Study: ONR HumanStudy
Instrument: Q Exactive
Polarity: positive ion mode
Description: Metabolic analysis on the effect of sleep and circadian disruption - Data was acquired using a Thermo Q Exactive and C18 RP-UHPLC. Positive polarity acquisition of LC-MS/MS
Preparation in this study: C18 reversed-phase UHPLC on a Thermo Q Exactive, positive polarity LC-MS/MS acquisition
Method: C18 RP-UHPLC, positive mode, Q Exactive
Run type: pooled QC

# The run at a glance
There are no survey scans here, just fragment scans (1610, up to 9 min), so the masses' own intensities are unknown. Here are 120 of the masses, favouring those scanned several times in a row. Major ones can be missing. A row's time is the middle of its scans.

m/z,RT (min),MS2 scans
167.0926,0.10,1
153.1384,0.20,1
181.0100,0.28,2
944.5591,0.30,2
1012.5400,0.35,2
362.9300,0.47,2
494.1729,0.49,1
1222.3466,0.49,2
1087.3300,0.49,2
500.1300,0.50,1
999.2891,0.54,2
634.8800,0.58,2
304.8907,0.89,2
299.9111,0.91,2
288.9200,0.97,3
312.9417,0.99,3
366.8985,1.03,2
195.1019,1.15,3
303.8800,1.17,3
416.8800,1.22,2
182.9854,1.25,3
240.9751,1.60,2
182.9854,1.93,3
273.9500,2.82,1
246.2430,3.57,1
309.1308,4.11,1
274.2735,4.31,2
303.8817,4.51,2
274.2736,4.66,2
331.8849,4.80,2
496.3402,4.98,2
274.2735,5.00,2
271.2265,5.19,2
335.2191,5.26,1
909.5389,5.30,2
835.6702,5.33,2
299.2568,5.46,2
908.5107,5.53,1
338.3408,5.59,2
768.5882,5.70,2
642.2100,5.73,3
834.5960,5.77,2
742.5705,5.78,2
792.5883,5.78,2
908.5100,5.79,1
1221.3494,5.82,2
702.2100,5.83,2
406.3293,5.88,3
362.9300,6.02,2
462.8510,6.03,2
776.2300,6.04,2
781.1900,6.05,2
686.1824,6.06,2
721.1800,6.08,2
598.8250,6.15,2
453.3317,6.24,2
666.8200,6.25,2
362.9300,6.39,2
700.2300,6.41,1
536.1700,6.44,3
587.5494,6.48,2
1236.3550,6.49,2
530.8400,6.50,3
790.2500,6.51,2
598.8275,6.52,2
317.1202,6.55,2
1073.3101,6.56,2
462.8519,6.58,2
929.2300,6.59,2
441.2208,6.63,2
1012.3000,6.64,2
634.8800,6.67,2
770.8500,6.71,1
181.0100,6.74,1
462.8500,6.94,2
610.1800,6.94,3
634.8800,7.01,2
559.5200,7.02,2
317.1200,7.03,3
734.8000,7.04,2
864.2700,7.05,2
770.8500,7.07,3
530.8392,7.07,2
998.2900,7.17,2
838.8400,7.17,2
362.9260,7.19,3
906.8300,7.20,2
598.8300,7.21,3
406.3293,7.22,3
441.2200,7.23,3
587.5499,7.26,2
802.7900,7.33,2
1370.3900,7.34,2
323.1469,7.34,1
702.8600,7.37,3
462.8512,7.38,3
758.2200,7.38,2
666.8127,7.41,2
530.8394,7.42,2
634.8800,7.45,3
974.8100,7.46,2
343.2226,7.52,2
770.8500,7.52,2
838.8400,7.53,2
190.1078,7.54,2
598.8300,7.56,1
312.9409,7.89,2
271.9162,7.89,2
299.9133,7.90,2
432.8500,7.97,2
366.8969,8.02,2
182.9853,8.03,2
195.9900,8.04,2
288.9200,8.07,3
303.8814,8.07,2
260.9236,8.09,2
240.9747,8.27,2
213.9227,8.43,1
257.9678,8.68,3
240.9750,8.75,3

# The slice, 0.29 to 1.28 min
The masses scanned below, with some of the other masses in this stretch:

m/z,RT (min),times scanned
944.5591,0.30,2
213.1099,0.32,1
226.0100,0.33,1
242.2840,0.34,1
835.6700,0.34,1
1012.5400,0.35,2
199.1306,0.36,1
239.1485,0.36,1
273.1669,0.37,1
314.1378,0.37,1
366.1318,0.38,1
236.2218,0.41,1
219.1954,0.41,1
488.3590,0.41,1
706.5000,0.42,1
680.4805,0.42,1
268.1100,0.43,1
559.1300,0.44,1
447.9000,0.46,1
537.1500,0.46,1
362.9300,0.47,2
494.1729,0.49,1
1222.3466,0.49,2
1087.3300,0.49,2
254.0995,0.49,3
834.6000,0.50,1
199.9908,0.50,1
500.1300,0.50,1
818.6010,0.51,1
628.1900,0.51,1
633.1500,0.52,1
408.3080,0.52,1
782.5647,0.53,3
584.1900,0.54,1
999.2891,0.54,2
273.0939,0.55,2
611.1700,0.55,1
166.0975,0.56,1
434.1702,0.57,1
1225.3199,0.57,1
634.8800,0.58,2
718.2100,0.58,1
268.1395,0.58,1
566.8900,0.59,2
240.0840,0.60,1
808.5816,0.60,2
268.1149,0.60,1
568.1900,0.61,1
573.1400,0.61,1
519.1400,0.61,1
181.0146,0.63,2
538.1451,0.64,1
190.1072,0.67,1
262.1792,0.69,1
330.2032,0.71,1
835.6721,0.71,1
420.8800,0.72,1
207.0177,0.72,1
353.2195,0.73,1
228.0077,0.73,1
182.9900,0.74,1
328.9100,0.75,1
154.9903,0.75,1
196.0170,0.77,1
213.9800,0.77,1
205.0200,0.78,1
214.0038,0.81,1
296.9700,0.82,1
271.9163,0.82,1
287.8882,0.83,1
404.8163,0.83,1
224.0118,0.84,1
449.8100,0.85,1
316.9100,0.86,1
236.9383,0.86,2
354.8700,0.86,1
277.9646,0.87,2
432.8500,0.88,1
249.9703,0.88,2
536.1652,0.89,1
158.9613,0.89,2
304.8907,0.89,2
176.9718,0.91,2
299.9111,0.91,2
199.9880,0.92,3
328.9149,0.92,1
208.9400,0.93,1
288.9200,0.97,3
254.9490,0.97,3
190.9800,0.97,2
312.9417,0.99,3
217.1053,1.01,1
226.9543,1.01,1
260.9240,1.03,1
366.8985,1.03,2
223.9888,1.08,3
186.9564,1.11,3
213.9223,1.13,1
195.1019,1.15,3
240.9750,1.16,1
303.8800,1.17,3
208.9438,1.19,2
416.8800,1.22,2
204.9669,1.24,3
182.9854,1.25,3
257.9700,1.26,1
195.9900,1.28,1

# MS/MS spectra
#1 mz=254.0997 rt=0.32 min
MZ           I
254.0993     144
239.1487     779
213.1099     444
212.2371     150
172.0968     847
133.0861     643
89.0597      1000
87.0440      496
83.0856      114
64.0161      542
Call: Tentatively 2-[acetyl(2-acetyloxyethyl)amino]ethyl acetate, CC(=O)OCCN(CCOC(C)=O)C(C)=O (C10H17NO5, [M+Na]+). This scan alone may not settle the call.
Ranked candidates for C10H17NO5 [M+Na]+: 2-[acetyl(2-acetyloxyethyl)amino]ethyl acetate, CC(=O)OCCN(CCOC(C)=O)C(C)=O (0.59) | none of these (0.41)
Assigned peaks: 64.0161 C2H3NNa+ | 83.0856 C6H11+ | 87.0440 C4H7O2+ | 89.0597 C4H9O2+ | 133.0861 C6H13O3+ | 172.0968 C8H14NO3+ | 254.0993 C10H17NNaO5+ (precursor)

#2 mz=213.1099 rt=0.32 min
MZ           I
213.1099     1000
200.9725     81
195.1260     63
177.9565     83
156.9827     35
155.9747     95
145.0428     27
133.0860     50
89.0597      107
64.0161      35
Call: No formula scored well. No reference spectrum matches.

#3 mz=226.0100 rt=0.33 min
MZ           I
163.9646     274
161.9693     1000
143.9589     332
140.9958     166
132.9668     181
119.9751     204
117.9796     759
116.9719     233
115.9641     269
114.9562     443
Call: Likely inorganic or metal-containing ion.

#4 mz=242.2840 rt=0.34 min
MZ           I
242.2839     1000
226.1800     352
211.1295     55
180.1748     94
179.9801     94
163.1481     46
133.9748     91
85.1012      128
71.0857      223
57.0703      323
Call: Composition C16H36N+; not identified further. This scan alone may not settle the call.

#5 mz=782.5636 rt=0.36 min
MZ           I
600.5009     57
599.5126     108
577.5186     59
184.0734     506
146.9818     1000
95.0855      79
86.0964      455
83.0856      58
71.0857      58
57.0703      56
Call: Likely formula C42H82NO8P ([M+Na]+, ion C42H82NNaO8P+). Likely class: Glycerophospholipids.
Assigned peaks: 57.0703 C4H9+ | 71.0857 C5H11+ | 83.0856 C6H11+ | 86.0964 C5H12N+ | 95.0855 C7H11+ | 146.9818 C2H5NaO4P+

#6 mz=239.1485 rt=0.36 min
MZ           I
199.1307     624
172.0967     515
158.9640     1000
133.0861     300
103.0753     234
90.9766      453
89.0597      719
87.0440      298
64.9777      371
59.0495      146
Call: Tentative composition C10H23O6+. Much of the strong signal is not assigned to this ion.

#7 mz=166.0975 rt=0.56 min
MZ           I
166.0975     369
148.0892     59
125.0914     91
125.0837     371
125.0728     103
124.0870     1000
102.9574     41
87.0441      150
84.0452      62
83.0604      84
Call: Likely formula C8H11N3O ([M+H]+, ion C8H12N3O+).
Ranked candidates for C8H11N3O [M+H]+: N-(2,5-dimethylpyrimidin-4-yl)acetamide, CC(=O)Nc1nc(C)ncc1C (in silico) (0.09) | CC(=O)Nc1cnc(C)nc1C (in silico) (0.04) | CC(=O)Nc1nc(C)cnc1C (in silico) (0.04) | none of these (0.83)
Assigned peaks: 83.0604 C4H7N2+ | 84.0452 C4H6NO+ | 124.0870 C6H10N3+ | 166.0975 C8H12N3O+ (precursor)

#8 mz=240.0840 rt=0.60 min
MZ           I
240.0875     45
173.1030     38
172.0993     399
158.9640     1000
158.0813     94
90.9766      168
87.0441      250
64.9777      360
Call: Tentative composition C9H15NNaO5+. Another ion of the same compound would help confirm this. Much of the strong signal is not assigned to this ion.

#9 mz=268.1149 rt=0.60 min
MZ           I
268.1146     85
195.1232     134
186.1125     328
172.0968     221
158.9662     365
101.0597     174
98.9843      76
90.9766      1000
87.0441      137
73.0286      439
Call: No formula scored well. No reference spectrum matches.

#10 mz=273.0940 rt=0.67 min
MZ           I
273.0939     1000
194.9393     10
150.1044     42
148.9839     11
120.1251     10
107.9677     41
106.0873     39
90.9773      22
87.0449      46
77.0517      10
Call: No formula scored well. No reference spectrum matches.

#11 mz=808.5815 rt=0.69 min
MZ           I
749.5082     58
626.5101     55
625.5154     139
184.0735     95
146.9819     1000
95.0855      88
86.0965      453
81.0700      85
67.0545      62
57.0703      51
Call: Likely formula C44H84NO8P ([M+Na]+, ion C44H84NNaO8P+). Likely class: Glycerophospholipids.
Assigned peaks: 57.0703 C4H9+ | 67.0545 C5H7+ | 81.0700 C6H9+ | 86.0965 C5H12N+ | 95.0855 C7H11+ | 146.9819 C2H5NaO4P+ | 749.5082 C41H75NaO8P+

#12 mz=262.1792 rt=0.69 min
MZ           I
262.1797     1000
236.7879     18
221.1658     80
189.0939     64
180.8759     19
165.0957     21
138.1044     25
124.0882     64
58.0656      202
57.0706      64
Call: No formula scored well. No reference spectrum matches.

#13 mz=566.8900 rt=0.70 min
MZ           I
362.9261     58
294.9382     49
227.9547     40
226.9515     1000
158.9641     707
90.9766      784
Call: Likely salt cluster ion.

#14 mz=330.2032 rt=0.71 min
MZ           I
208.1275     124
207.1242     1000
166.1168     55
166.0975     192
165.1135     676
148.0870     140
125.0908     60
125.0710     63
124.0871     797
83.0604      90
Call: No formula scored well. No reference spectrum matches.

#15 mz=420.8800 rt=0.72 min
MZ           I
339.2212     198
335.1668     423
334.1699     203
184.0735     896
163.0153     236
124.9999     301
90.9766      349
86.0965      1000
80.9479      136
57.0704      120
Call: Likely inorganic or metal-containing ion. This scan alone may not settle the call.

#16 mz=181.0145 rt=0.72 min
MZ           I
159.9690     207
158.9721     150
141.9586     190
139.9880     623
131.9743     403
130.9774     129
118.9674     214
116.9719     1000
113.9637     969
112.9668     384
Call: Likely inorganic or metal-containing ion.

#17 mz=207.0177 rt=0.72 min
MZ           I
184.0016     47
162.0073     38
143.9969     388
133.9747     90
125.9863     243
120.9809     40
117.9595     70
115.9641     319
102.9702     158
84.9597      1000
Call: Likely inorganic or metal-containing ion.

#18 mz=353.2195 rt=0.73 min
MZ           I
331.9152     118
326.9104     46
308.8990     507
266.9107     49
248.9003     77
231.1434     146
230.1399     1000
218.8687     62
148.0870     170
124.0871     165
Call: Reads as magnesium adduct ion (MgC13H35N3O4S+).

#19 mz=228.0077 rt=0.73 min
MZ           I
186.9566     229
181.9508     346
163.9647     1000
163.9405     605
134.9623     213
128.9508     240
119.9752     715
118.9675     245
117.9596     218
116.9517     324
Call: Likely inorganic or metal-containing ion.

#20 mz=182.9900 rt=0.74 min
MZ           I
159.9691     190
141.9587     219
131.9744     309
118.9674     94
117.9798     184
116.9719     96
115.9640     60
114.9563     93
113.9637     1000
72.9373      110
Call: Likely inorganic or metal-containing ion.

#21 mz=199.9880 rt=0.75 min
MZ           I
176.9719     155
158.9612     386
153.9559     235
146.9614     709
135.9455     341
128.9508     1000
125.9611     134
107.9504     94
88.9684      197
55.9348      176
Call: Likely inorganic or metal-containing ion.

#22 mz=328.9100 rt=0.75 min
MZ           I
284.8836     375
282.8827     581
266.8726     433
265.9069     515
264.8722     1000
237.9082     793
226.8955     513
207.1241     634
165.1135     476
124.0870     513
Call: Likely inorganic or metal-containing ion.

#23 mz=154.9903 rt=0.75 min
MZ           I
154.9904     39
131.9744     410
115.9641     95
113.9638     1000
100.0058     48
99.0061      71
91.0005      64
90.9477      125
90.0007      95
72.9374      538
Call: Likely inorganic or metal-containing ion.

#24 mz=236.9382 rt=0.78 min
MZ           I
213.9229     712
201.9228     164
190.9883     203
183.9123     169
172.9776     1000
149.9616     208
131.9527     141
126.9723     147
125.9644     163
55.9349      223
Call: Likely inorganic or metal-containing ion.

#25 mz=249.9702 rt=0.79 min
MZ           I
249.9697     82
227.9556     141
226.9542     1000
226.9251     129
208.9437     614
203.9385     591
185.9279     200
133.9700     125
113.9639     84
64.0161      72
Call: Likely inorganic or metal-containing ion.

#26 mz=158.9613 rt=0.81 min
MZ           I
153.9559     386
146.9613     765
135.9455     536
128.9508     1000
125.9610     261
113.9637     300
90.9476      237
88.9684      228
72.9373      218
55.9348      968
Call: Likely salt cluster ion.

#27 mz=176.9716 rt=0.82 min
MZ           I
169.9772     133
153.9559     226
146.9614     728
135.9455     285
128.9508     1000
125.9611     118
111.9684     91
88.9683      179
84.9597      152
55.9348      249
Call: Likely inorganic or metal-containing ion.

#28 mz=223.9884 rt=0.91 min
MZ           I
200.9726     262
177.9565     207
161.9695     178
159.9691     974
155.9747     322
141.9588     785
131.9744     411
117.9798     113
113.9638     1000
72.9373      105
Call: Likely inorganic or metal-containing ion.

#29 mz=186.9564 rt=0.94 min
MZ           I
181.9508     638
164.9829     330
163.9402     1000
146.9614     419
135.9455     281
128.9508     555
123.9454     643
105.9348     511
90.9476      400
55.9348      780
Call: Likely inorganic or metal-containing ion.

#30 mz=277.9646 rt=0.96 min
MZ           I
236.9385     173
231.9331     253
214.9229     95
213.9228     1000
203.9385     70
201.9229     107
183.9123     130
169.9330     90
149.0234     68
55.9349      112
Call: Likely inorganic or metal-containing ion.

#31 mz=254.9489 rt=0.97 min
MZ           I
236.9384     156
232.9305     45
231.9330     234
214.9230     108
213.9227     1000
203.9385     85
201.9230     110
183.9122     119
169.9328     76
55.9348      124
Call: Likely inorganic or metal-containing ion.

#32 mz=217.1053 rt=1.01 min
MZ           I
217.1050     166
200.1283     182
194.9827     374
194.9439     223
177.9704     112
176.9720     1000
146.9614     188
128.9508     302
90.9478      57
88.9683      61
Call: Tentative composition C10H17O5+. Another ion of the same compound would help confirm this. Much of the strong signal is not assigned to this ion.

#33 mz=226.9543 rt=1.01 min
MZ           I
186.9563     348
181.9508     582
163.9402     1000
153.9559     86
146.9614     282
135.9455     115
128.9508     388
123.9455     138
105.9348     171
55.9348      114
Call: Likely salt cluster ion.

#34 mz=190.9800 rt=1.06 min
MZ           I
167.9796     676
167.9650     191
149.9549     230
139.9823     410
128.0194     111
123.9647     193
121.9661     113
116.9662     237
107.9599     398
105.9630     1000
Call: Likely inorganic or metal-containing ion.

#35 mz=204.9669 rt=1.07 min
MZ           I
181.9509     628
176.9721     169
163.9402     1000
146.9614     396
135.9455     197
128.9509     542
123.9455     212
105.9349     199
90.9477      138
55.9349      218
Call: Likely inorganic or metal-containing ion.

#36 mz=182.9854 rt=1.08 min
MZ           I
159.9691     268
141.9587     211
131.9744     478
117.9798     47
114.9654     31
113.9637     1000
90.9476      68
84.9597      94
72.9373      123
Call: Likely inorganic or metal-containing ion.

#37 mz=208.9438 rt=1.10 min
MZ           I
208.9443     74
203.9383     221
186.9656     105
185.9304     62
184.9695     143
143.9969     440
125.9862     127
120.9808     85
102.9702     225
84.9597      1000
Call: Likely inorganic or metal-containing ion.

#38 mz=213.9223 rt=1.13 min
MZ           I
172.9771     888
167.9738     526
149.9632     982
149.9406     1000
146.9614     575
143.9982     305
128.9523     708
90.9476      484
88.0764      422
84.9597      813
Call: Likely inorganic or metal-containing ion.

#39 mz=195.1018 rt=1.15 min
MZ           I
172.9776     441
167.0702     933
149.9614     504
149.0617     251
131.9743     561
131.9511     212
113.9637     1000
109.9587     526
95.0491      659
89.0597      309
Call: Composition C11H15O3+; not identified further. Much of the strong signal is not assigned to this ion.

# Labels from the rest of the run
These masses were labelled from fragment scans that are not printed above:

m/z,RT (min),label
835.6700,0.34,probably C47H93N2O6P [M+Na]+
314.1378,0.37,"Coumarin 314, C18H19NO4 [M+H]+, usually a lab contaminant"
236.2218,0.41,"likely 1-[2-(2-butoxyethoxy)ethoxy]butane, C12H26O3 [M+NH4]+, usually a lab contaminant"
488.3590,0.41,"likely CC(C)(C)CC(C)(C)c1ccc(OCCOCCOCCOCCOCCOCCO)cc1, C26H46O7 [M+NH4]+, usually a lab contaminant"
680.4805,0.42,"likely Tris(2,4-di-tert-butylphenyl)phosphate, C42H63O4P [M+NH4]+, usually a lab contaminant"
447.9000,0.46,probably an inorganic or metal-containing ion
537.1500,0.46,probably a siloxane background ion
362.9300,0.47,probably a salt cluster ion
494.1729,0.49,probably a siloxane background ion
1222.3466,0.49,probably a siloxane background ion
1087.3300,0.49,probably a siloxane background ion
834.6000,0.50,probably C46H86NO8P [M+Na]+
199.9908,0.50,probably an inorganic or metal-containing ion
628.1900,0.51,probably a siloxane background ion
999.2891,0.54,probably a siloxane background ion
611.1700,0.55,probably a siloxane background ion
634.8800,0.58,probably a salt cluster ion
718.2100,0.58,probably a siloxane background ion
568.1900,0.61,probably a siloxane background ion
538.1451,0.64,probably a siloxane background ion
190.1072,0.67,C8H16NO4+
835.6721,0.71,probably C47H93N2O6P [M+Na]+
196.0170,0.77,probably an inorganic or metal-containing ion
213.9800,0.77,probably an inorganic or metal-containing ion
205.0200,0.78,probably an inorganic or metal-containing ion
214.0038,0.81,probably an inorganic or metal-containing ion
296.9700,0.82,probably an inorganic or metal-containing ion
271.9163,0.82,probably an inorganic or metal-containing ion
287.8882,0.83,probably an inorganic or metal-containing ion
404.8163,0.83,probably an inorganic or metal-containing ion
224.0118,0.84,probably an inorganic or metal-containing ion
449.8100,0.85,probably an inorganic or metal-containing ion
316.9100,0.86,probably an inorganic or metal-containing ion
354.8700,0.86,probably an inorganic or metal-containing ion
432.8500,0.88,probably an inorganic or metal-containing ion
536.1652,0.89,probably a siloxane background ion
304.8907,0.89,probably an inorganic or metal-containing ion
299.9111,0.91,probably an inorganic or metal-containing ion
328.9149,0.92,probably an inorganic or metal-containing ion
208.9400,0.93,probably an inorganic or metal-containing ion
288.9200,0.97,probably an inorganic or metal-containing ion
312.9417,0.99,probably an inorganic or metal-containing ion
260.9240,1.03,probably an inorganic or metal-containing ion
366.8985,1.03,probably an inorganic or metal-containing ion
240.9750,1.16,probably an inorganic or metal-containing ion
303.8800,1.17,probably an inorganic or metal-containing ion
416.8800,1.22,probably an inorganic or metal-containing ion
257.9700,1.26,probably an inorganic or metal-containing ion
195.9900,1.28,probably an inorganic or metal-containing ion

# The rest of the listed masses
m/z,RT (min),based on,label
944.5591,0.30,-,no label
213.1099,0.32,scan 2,no label
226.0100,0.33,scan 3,probably an inorganic or metal-containing ion
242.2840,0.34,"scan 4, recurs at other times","probably C16H36N+ (perhaps background, or a peak's tail)"
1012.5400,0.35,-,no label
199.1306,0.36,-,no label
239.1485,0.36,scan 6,tentatively C10H23O6+ (the spectrum may be mixed)
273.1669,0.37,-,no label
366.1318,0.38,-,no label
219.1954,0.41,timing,"probably [M+H]+ of the molecule that gives 236.2218 (likely 1-[2-(2-butoxyethoxy)ethoxy]butane), usually a lab contaminant"
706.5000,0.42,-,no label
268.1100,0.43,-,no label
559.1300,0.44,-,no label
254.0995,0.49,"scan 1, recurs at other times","tentatively 2-[acetyl(2-acetyloxyethyl)amino]ethyl acetate, C10H17NO5 [M+Na]+, usually a lab contaminant (perhaps background, or a peak's tail)"
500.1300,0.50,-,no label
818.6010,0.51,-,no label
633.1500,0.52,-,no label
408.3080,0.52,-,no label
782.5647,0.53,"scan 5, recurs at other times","probably C42H82NO8P [M+Na]+ (perhaps background, or a peak's tail)"
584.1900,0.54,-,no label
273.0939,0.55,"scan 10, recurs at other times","no label (perhaps background, or a peak's tail)"
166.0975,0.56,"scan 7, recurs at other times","probably C8H11N3O [M+H]+ (perhaps background, or a peak's tail)"
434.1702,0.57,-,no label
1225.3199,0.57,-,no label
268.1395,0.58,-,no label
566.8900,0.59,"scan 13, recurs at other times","probably a salt cluster ion (perhaps background, or a peak's tail)"
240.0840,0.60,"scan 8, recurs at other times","tentatively C9H15NNaO5+ (the spectrum may be mixed) (perhaps background, or a peak's tail)"
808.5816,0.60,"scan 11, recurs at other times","probably C44H84NO8P [M+Na]+ (perhaps background, or a peak's tail)"
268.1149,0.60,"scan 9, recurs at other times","no label (perhaps background, or a peak's tail)"
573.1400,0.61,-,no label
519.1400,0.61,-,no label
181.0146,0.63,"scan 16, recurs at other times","probably an inorganic or metal-containing ion (perhaps background, or a peak's tail)"
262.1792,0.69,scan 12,no label
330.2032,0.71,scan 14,no label
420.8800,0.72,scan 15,probably an inorganic or metal-containing ion
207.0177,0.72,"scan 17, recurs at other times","probably an inorganic or metal-containing ion (perhaps background, or a peak's tail)"
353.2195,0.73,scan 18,probably a magnesium adduct ion
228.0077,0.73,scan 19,probably an inorganic or metal-containing ion
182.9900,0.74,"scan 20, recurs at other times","probably an inorganic or metal-containing ion (perhaps background, or a peak's tail)"
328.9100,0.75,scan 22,probably an inorganic or metal-containing ion
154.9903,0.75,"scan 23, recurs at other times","probably an inorganic or metal-containing ion (perhaps background, or a peak's tail)"
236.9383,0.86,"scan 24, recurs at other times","probably an inorganic or metal-containing ion (perhaps background, or a peak's tail)"
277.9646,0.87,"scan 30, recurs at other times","probably an inorganic or metal-containing ion (perhaps background, or a peak's tail)"
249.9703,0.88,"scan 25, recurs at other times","probably an inorganic or metal-containing ion (perhaps background, or a peak's tail)"
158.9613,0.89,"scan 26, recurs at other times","probably a salt cluster ion (perhaps background, or a peak's tail)"
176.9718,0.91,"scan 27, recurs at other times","probably an inorganic or metal-containing ion (perhaps background, or a peak's tail)"
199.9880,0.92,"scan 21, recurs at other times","probably an inorganic or metal-containing ion (perhaps background, or a peak's tail)"
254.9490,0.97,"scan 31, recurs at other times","probably an inorganic or metal-containing ion (perhaps background, or a peak's tail)"
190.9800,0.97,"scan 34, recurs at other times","probably an inorganic or metal-containing ion (perhaps background, or a peak's tail)"
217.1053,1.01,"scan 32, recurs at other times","tentatively C10H17O5+ (the spectrum may be mixed) (perhaps background, or a peak's tail)"
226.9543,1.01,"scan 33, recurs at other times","probably a salt cluster ion (perhaps background, or a peak's tail)"
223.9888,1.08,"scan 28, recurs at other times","probably an inorganic or metal-containing ion (perhaps background, or a peak's tail)"
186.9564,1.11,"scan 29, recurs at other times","probably an inorganic or metal-containing ion (perhaps background, or a peak's tail)"
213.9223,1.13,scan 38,probably an inorganic or metal-containing ion
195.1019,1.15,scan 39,probably C11H15O3+ (the spectrum may be mixed)
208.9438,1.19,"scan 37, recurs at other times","probably an inorganic or metal-containing ion (perhaps background, or a peak's tail)"
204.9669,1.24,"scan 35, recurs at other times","probably an inorganic or metal-containing ion (perhaps background, or a peak's tail)"
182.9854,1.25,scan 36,probably an inorganic or metal-containing ion

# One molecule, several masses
- At 0.41 min, 2 masses probably come from one molecule, likely 1-[2-(2-butoxyethoxy)ethoxy]butane (C12H26O3), usually a lab contaminant: 236.2218 [M+NH4]+ and 219.1954 [M+H]+.